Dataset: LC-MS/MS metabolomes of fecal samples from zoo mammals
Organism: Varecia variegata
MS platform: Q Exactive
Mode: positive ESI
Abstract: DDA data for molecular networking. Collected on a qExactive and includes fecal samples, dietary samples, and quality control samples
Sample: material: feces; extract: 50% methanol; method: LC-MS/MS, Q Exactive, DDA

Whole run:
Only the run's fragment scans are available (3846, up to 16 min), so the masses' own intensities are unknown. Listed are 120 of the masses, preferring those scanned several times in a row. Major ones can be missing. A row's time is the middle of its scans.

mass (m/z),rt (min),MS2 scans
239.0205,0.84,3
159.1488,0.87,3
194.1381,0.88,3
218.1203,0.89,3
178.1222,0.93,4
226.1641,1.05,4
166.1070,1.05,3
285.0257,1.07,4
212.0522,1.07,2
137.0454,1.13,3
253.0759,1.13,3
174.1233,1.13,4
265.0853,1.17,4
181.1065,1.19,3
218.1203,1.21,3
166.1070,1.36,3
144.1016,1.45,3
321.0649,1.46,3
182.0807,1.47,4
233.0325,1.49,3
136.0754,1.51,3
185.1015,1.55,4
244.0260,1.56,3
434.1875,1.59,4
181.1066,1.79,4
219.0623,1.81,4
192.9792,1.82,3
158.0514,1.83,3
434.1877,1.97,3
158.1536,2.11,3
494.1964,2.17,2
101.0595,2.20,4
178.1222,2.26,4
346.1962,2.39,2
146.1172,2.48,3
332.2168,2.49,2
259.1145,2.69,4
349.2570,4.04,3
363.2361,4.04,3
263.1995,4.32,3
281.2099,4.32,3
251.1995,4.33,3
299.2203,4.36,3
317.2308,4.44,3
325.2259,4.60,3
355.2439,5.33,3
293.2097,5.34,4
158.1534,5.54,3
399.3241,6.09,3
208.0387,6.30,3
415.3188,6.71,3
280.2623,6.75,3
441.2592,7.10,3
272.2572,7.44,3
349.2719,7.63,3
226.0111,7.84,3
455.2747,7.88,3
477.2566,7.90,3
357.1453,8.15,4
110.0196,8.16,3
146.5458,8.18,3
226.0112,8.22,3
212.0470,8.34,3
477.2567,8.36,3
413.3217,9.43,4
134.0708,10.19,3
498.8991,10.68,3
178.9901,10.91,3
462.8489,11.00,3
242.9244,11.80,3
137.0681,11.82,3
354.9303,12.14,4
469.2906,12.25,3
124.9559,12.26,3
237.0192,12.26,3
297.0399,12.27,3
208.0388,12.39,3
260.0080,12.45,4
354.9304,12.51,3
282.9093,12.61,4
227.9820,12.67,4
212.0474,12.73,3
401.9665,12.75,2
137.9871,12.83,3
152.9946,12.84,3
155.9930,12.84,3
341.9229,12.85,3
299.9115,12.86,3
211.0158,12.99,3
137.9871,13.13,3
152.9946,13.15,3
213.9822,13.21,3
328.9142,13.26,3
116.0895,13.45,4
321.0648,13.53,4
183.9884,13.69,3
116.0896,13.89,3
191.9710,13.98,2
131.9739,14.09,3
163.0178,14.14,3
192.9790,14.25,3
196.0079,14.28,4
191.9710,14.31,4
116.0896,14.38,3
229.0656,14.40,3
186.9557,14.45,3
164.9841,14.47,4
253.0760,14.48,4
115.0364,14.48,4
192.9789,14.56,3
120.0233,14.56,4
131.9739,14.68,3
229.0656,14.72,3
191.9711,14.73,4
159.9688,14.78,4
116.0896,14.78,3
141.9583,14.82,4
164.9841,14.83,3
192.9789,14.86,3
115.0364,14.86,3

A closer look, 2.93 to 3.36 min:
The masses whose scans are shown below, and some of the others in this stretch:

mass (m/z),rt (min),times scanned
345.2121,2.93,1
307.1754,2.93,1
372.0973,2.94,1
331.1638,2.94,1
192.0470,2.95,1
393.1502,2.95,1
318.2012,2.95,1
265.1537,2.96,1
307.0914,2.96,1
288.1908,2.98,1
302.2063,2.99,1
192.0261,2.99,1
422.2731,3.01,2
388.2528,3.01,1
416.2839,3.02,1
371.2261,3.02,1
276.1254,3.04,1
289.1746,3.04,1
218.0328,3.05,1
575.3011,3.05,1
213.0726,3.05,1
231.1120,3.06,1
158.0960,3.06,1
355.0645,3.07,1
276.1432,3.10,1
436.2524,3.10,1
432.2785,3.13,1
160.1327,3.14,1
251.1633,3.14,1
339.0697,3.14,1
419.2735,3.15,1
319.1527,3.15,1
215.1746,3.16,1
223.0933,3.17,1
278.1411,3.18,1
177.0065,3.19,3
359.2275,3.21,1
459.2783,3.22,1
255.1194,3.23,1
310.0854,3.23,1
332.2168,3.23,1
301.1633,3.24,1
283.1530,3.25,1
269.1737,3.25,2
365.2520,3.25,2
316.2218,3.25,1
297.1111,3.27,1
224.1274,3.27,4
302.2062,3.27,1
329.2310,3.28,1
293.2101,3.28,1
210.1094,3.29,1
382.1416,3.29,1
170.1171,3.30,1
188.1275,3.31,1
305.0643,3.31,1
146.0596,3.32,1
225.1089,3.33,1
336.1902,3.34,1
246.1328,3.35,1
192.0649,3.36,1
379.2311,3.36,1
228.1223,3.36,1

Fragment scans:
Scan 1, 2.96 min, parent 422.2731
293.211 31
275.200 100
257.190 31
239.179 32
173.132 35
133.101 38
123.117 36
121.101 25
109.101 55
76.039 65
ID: Likely formula C20H39NO8 ([M+H]+, ion C20H40NO8+).
Candidates for C20H39NO8 [M+H]+, with the chance of each:
  12% O=C(O)CNC(=O)CCCCCCCC(O)C(O)CC(O)C(O)CCCCCO (in silico)
  88% other
Peak formulas, by exact mass:
  76.039: C2H6NO2+
  109.101: C8H13+
  121.101: C9H13+
  123.117: C9H15+
  133.101: C10H13+
  173.132: C13H17+
  257.190: C18H25O+
  275.200: C18H27O2+
  293.211: C18H29O3+

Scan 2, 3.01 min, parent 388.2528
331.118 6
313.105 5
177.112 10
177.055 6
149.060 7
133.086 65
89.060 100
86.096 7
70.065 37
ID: Composition C16H38NO9+; not identified further.
Peak formulas, by exact mass:
  89.060: C4H9O2+
  133.086: C6H13O3+
  149.060: C9H9O2+
  177.055: C10H9O3+
  177.112: C8H17O4+

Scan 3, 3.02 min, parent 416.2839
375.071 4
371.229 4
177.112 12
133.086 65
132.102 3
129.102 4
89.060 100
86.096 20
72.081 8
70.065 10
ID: Tentative composition C18H42NO9+. Class: Organooxygen compounds.
Peak formulas, by exact mass:
  89.060: C4H9O2+
  133.086: C6H13O3+
  177.112: C8H17O4+

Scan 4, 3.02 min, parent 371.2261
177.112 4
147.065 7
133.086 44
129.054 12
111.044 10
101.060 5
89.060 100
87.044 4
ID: [M+H]+ of C16H34O9, probably Octaethylene glycol, OCCOCCOCCOCCOCCOCCOCCOCCO. Class: Organooxygen compounds.
Candidates for C16H34O9 [M+H]+, with the chance of each:
  89% Octaethylene glycol, OCCOCCOCCOCCOCCOCCOCCOCCO
  11% other
Peak formulas, by exact mass:
  89.060: C4H9O2+ (piece *CCOCCO)
  101.060: C5H9O2+
  111.044: C6H7O2+
  129.054: C6H9O3+
  133.086: C6H13O3+ (piece *CCOCCOCCO)
  147.065: C6H11O4+
  177.112: C8H17O4+ (piece *CCOCCOCCOCCO)

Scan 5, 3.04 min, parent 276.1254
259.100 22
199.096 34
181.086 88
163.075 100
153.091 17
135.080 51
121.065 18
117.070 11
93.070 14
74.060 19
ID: Composition C12H22NO4S+; not identified further.
Peak formulas, by exact mass:
  93.070: C7H9+
  117.070: C9H9+
  121.065: C8H9O+
  135.080: C9H11O+
  153.091: C9H13O2+
  163.075: C10H11O2+
  181.086: C10H13O3+
  199.096: C10H15O4+ (C2H7NS lost)
  259.100: C12H19O4S+ (NH3 lost)

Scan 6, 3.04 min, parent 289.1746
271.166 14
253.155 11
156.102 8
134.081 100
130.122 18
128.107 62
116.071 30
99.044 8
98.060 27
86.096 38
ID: Likely formula C13H24N2O5 ([M+H]+, ion C13H25N2O5+). Class: Carboxylic acids and derivatives.
Peak formulas, by exact mass:
  86.096: C5H12N+
  98.060: C5H8NO+
  99.044: C5H7O2+
  116.071: C5H10NO2+
  128.107: C7H14NO+
  130.122: C7H16NO+
  134.081: C5H12NO3+
  156.102: C8H14NO2+
  253.155: C13H21N2O3+ (2 H2O lost)
  271.166: C13H23N2O4+ (H2O lost)

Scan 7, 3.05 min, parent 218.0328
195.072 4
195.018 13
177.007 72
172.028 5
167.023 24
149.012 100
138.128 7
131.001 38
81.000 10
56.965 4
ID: Likely metal adduct ion.

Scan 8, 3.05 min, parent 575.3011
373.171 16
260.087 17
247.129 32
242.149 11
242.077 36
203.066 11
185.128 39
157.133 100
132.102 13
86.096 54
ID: Likely formula C24H42N6O10 ([M+H]+, ion C24H43N6O10+). Class: Carboxylic acids and derivatives.
Peak formulas, by exact mass:
  86.096: C5H12N+
  132.102: C6H14NO2+
  157.133: C8H17N2O+
  185.128: C9H17N2O2+
  203.066: C7H11N2O5+
  242.077: C9H12N3O5+
  242.149: C11H20N3O3+
  247.129: C10H19N2O5+
  260.087: C9H14N3O6+
  373.171: C15H25N4O7+

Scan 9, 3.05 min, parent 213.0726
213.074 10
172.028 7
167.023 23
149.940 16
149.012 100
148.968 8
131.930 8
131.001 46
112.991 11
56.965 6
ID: Tentative composition C8H14NaO5+. The call may need more than this one scan. Some main peaks are unassigned, so the spectrum may be mixed.

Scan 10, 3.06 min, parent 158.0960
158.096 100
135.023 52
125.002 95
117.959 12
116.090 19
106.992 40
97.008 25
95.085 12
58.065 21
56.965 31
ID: Composition C11H12N+; not identified further. Possibly formed in the source.

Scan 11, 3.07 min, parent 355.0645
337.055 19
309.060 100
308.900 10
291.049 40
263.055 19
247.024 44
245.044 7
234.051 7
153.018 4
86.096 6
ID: Tentative composition C15H15O10+.
Peak formulas, by exact mass:
  245.044: C13H9O5+
  247.024: C12H7O6+
  263.055: C13H11O6+ (C2H4O4 lost)
  291.049: C14H11O7+ (CH2O2 + H2O lost)
  309.060: C14H13O8+ (CH2O2 lost)
  337.055: C15H13O9+ (H2O lost)

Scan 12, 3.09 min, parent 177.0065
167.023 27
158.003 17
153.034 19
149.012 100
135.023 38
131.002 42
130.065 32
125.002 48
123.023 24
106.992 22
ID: Likely calcium adduct ion: CaC5H8NO2Na+.

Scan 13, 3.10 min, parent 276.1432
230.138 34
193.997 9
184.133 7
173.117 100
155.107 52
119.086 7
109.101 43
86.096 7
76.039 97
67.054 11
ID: Likely formula C12H21NO6 ([M+H]+, ion C12H22NO6+).
Candidates for C12H21NO6 [M+H]+, with the chance of each:
  14% O=C(O)CNC(=O)CCCCCCCC(O)C(=O)O (in silico)
  8% O=C(O)CCCCCCCC(O)C(=O)NCC(=O)O (in silico)
  78% other
Peak formulas, by exact mass:
  67.054: C5H7+
  76.039: C2H6NO2+
  86.096: C5H12N+
  109.101: C8H13+
  119.086: C9H11+
  155.107: C9H15O2+
  173.117: C9H17O3+
  184.133: C10H18NO2+ (C2H4O4 lost)
  230.138: C11H20NO4+ (CH2O2 lost)

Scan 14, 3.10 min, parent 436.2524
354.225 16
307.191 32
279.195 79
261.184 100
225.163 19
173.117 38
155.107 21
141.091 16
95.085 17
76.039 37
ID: Tentative composition C20H38NO9+.
Peak formulas, by exact mass:
  76.039: C2H6NO2+
  95.085: C7H11+
  141.091: C8H13O2+
  155.107: C9H15O2+
  173.117: C9H17O3+
  225.163: C17H21+
  261.184: C17H25O2+
  279.195: C17H27O3+
  307.191: C18H27O4+

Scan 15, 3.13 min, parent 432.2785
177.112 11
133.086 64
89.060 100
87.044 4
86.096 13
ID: [M+NH4]+ of C18H38O10, probably Nonaethylene glycol, OCCOCCOCCOCCOCCOCCOCCOCCOCCO. Class: Organooxygen compounds.
Candidates for C18H38O10 [M+NH4]+, with the chance of each:
  85% Nonaethylene glycol, OCCOCCOCCOCCOCCOCCOCCOCCOCCO
  15% other
Peak formulas, by exact mass:
  87.044: C4H7O2+
  89.060: C4H9O2+ (piece *CCOCCO)
  133.086: C6H13O3+ (piece *CCOCCOCCO)
  177.112: C8H17O4+ (piece *CCOCCOCCOCCO)

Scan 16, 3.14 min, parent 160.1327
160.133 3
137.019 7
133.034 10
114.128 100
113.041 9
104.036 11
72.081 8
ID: Composition C8H18NO2+; not identified further.
Peak formulas, by exact mass:
  72.081: C4H10N+ (C4H8O2 lost)
  114.128: C7H16N+ (CH2O2 lost)
  160.133: precursor

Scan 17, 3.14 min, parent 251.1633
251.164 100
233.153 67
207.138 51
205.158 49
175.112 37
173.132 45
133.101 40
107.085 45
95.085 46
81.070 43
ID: Composition C15H23O3+; not identified further.
Peak formulas, by exact mass:
  81.070: C6H9+
  95.085: C7H11+
  107.085: C8H11+
  133.101: C10H13+
  173.132: C13H17+ (C2H6O3 lost)
  175.112: C12H15O+ (C3H8O2 lost)
  205.158: C14H21O+ (CH2O2 lost)
  207.138: C13H19O2+ (C2H4O lost)
  233.153: C15H21O2+ (H2O lost)
  251.164: precursor

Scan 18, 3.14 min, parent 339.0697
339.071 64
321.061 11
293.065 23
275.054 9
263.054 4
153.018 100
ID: Composition C15H15O9+; not identified further.
Peak formulas, by exact mass:
  153.018: C7H5O4+
  263.054: C13H11O6+ (C2H4O3 lost)
  275.054: C14H11O6+ (CH2O2 + H2O lost)
  293.065: C14H13O7+ (CH2O2 lost)
  321.061: C15H13O8+ (H2O lost)
  339.071: precursor

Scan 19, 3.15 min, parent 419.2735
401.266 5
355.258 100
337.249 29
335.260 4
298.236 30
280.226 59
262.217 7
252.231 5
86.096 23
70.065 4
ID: Neutral losses: CH2O2 + H2O to 355.258. Small ions: 86.096 C5H12N+.

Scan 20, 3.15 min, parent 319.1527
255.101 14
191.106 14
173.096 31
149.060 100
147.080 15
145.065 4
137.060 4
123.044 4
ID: Tentative composition C18H23O5+.
Peak formulas, by exact mass:
  145.065: C10H9O+
  147.080: C10H11O+
  149.060: C9H9O2+
  173.096: C12H13O+
  191.106: C12H15O2+
  255.101: C16H15O3+

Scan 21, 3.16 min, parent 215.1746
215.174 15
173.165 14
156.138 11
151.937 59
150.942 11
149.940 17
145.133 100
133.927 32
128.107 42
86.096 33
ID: Tentative composition C11H23N2O2+. The call may need more than this one scan.
Candidates for C11H22N2O2 [M+H]+, with the chance of each:
  14% CCCC(=O)NCCCCCNC(C)=O (in silico)
  86% other
Peak formulas, by exact mass:
  86.096: C5H12N+
  128.107: C7H14NO+ (C4H9NO lost)
  145.133: C7H17N2O+ (C4H6O lost)
  156.138: C9H18NO+ (C2H5NO lost)
  173.165: C9H21N2O+ (C2H2O lost)
  215.174: precursor

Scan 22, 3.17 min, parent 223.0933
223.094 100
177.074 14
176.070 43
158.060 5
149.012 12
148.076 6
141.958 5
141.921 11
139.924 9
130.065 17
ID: Composition C10H16NaO4+; not identified further. Another ion of the same compound would help confirm this.

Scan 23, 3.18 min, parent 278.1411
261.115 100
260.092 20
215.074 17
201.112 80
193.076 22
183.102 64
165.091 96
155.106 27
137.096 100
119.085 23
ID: Composition C12H24NO4S+; not identified further.
Peak formulas, by exact mass:
  119.085: C9H11+
  137.096: C9H13O+
  155.106: C9H15O2+
  165.091: C10H13O2+
  183.102: C10H15O3+
  201.112: C10H17O4+ (C2H7NS lost)
  215.074: C10H15O3S+
  261.115: C12H21O4S+ (NH3 lost)

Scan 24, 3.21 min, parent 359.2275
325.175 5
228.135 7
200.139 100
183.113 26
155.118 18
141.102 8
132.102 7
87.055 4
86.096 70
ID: Tentatively Asn-Leu-Ile, CCC(C)C(NC(=O)C(CC(C)C)NC(=O)C(N)CC(N)=O)C(=O)O or a related isomer (C16H30N4O5, [M+H]+). Class: Polypeptides.
Peak formulas, by exact mass:
  86.096: C5H12N+
  132.102: C6H14NO2+
  141.102: C7H13N2O+
  155.118: C8H15N2O+
  183.113: C9H15N2O2+
  200.139: C9H18N3O2+

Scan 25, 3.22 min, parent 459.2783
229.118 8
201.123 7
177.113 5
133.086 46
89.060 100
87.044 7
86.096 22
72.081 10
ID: Small ions: 133.086 C6H13O3+, 89.060 C4H9O2+, 87.044 C4H7O2+, 86.096 C5H12N+, 72.081 C4H10N+.

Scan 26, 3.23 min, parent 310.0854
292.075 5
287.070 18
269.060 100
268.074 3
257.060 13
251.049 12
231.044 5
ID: Tentative formulas, best first: C21H12NO2+, score 0.83. The first would be C21H11NO2 as [M+H]+.

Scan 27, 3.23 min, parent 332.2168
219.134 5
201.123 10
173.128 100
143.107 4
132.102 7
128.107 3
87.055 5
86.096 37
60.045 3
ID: Likely formula C15H29N3O5 ([M+H]+, ion C15H30N3O5+). Class: Carboxylic acids and derivatives.
Candidates for C15H29N3O5 [M+H]+, with the chance of each:
  16% Ser-Ile-Ile, CCC(C)C(NC(=O)C(NC(=O)C(N)CO)C(C)CC)C(=O)O
  10% Ser-Ile-Leu, CCC(C)C(NC(=O)C(N)CO)C(=O)NC(CC(C)C)C(=O)O
  4% Ser-Leu-Leu, CC(C)CC(NC(=O)C(CC(C)C)NC(=O)C(N)CO)C(=O)O
  4% Ser-Leu-Ile, CCC(C)C(NC(=O)C(CC(C)C)NC(=O)C(N)CO)C(=O)O
  66% other
Peak formulas, by exact mass:
  86.096: C5H12N+
  87.055: C3H7N2O+
  132.102: C6H14NO2+
  143.107: C8H15O2+
  173.128: C8H17N2O2+
  201.123: C9H17N2O3+
  219.134: C9H19N2O4+

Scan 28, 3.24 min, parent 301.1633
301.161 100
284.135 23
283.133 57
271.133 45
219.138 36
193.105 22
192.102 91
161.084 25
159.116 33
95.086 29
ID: Small ions: 159.116 C12H15+, 95.086 C7H11+.

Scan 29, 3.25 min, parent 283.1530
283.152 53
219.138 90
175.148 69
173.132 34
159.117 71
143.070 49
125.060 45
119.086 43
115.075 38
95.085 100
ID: Composition C15H23O5+; not identified further.
Peak formulas, by exact mass:
  95.085: C7H11+
  115.075: C6H11O2+
  119.086: C9H11+
  125.060: C7H9O2+
  143.070: C7H11O3+
  159.117: C12H15+
  173.132: C13H17+
  175.148: C13H19+
  219.138: C14H19O2+ (CH2O2 + H2O lost)
  283.152: precursor

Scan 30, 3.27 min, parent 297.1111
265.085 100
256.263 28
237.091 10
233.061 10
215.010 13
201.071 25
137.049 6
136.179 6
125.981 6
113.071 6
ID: Tentative composition C18H17O4+. A better scan would help confirm this.
Peak formulas, by exact mass:
  237.091: C16H13O2+ (C2H4O2 lost)
  265.085: C17H13O3+ (CH4O lost)

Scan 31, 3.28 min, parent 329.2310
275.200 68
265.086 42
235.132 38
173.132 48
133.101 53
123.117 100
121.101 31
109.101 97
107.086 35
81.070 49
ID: Likely formula C18H32O5 ([M+H]+, ion C18H33O5+).
Peak formulas, by exact mass:
  81.070: C6H9+
  107.086: C8H11+
  109.101: C8H13+
  121.101: C9H13+
  123.117: C9H15+
  133.101: C10H13+
  173.132: C13H17+
  275.200: C18H27O2+ (3 H2O lost)

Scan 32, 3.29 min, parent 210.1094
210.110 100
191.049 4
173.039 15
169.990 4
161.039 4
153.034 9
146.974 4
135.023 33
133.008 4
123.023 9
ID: Composition C9H17NNaO3+; not identified further. Another ion of the same compound would help confirm this.

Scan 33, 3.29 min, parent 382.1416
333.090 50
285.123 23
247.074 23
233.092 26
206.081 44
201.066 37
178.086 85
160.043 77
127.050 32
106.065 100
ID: Likely formula C17H23N3O5S ([M+H]+, ion C17H24N3O5S+). Class: Carboxylic acids and derivatives.
Candidates for C17H23N3O5S [M+H]+, with the chance of each:
  14% COC(=O)C(NC(=O)C(N)c1ccccc1)C1NC(C(=O)O)C(C)(C)S1 (in silico)
  86% other
Peak formulas, by exact mass:
  106.065: C7H8N+
  127.050: C5H7N2O2+
  160.043: C6H10NO2S+
  178.086: C10H12NO2+
  201.066: C11H9N2O2+
  206.081: C11H12NO3+
  233.092: C12H13N2O3+
  247.074: C9H15N2O4S+
  285.123: C16H17N2O3+
  333.090: C16H17N2O4S+

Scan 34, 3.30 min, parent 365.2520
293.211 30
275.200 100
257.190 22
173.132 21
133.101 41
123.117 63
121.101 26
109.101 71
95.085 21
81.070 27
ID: Likely formula C18H36O7 ([M+H]+, ion C18H37O7+).
Candidates for C18H36O7 [M+H]+, with the chance of each:
  10% 9,10,12,13,18-pentahydroxyoctadecanoic acid, O=C(O)CCCCCCCC(O)C(O)CC(O)C(O)CCCCCO
  90% other
Peak formulas, by exact mass:
  81.070: C6H9+
  95.085: C7H11+
  109.101: C8H13+
  121.101: C9H13+
  123.117: C9H15+
  133.101: C10H13+
  173.132: C13H17+
  275.200: C18H27O2+
  293.211: C18H29O3+

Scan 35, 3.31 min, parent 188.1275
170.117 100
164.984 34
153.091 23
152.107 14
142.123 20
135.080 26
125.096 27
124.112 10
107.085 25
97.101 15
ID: [M+H]+ of C9H17NO3; best candidate, uncertain: 9-amino-9-oxononanoic acid, NC(=O)CCCCCCCC(=O)O. Class: Fatty Acyls.
Candidates for C9H17NO3 [M+H]+, with the chance of each:
  51% 9-amino-9-oxononanoic acid, NC(=O)CCCCCCCC(=O)O
  7% 8-amino-7-oxononanoic acid, CC(N)C(=O)CCCCCC(=O)O
  5% 8-amino-2-methyl-8-oxooctanoic acid, CC(CCCCCC(N)=O)C(=O)O
  37% other
Peak formulas, by exact mass:
  97.101: C7H13+ (C2H5NO3 lost)
  107.085: C8H11+
  124.112: C8H14N+ (CH2O2 + H2O lost)
  125.096: C8H13O+ (CH5NO2 lost)
  135.080: C9H11O+ (2 H2O + NH3 lost)
  142.123: C8H16NO+ (CH2O2 lost)
  152.107: C9H14NO+ (2 H2O lost)
  153.091: C9H13O2+ (H2O + NH3 lost)
  170.117: C9H16NO2+ (H2O lost)

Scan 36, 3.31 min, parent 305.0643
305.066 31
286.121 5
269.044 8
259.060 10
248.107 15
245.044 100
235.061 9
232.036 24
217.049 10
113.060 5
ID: Composition C15H13O7+; not identified further.
Peak formulas, by exact mass:
  217.049: C12H9O4+ (C3H4O3 lost)
  232.036: C12H8O5+•
  235.061: C12H11O5+ (C3H2O2 lost)
  245.044: C13H9O5+ (C2H4O2 lost)
  259.060: C14H11O5+ (CH2O2 lost)
  269.044: C15H9O5+ (2 H2O lost)
  305.066: precursor

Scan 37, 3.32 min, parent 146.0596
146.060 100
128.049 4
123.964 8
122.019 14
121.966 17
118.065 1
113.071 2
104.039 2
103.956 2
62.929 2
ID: Composition C9H8NO+; not identified further. Possibly formed in the source.

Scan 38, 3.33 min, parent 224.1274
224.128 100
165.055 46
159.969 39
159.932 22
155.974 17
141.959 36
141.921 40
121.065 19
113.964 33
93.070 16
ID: Tentative composition C12H18NO3+. A better scan would help confirm this. Some main peaks are unassigned, so the spectrum may be mixed.

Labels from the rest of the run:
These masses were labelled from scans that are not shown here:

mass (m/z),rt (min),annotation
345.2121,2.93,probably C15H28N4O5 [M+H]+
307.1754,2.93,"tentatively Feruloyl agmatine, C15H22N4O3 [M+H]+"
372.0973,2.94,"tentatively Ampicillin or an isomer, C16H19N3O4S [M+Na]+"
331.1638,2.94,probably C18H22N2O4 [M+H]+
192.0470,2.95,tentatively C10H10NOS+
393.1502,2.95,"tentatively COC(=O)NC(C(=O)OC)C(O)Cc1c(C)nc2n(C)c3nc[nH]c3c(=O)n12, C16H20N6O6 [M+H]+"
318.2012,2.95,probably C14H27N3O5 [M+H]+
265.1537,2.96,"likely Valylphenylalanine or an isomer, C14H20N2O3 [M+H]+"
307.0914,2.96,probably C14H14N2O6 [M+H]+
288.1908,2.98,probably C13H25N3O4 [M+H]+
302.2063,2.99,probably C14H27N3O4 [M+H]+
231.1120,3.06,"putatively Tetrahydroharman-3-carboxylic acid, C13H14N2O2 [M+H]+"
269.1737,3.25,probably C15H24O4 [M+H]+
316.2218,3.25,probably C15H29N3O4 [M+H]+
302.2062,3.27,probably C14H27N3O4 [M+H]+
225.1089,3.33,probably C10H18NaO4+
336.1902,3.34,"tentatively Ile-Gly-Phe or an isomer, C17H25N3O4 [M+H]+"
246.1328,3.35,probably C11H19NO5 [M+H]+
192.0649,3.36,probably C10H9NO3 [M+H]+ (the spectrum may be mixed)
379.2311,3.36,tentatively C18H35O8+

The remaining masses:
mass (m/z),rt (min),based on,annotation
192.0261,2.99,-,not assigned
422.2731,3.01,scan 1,probably C20H39NO8 [M+H]+
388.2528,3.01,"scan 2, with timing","probably [M+NH4]+ of the molecule that gives 371.2261 (likely Octaethylene glycol), usually a lab contaminant"
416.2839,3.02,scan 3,tentatively C18H42NO9+
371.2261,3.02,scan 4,"likely Octaethylene glycol, C16H34O9 [M+H]+, usually a lab contaminant"
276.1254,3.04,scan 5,C12H22NO4S+
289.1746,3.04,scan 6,probably C13H24N2O5 [M+H]+
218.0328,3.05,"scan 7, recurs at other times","probably a metal adduct ion (perhaps background, or a peak's tail)"
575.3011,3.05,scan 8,probably C24H42N6O10 [M+H]+
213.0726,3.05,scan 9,tentatively C8H14NaO5+ (the spectrum may be mixed)
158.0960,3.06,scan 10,probably C11H12N+
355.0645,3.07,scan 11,tentatively C15H15O10+
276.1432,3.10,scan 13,probably C12H21NO6 [M+H]+
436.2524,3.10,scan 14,tentatively C20H38NO9+
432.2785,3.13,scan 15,"likely Nonaethylene glycol, C18H38O10 [M+NH4]+, usually a lab contaminant"
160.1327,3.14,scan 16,C8H18NO2+
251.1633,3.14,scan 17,C15H23O3+
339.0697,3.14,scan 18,C15H15O9+
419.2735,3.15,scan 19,not assigned
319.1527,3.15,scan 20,tentatively C18H23O5+
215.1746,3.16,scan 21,tentatively C11H23N2O2+
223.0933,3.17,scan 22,probably C10H16NaO4+
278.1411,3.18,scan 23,C12H24NO4S+
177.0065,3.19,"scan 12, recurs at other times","probably a calcium adduct ion (perhaps background, or a peak's tail)"
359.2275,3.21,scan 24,"tentatively Asn-Leu-Ile or an isomer, C16H30N4O5 [M+H]+"
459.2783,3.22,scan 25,not assigned
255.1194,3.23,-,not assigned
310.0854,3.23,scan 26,not assigned
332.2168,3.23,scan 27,probably C15H29N3O5 [M+H]+
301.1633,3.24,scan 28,not assigned
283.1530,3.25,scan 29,C15H23O5+
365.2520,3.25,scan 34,probably C18H36O7 [M+H]+
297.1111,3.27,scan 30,tentatively C18H17O4+
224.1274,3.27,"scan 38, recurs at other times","tentatively C12H18NO3+ (the spectrum may be mixed) (perhaps background, or a peak's tail)"
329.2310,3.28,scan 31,probably C18H32O5 [M+H]+
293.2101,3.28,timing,probably [M+H-2H2O]+ of the molecule that gives 329.2310 (C18H32O5)
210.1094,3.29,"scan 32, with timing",probably [M+Na]+ of the molecule that gives 188.1275 (tentatively 9-amino-9-oxononanoic acid)
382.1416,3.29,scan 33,probably C17H23N3O5S [M+H]+
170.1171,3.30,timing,probably [M+H-H2O]+ of the molecule that gives 188.1275 (tentatively 9-amino-9-oxononanoic acid)
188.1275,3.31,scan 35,"tentatively 9-amino-9-oxononanoic acid, C9H17NO3 [M+H]+"
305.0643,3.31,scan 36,C15H13O7+
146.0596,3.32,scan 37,probably C9H8NO+
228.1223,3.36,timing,probably [M+H-H2O]+ of the molecule that gives 246.1328 (C11H19NO5)

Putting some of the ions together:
- At 3.02 min, 2 masses probably come from one molecule, likely Octaethylene glycol (C16H34O9), usually a lab contaminant: 371.2261 [M+H]+ and 388.2528 [M+NH4]+.
- At 3.28 min, 2 masses probably come from one molecule, C18H32O5: 329.2310 [M+H]+ and 293.2101 [M+H-2H2O]+.
- At 3.31 min, 3 masses probably come from one molecule, tentatively 9-amino-9-oxononanoic acid (C9H17NO3): 188.1275 [M+H]+, 210.1094 [M+Na]+ and 170.1171 [M+H-H2O]+.
- At 3.35 min, 2 masses probably come from one molecule, C11H19NO5: 246.1328 [M+H]+ and 228.1223 [M+H-H2O]+.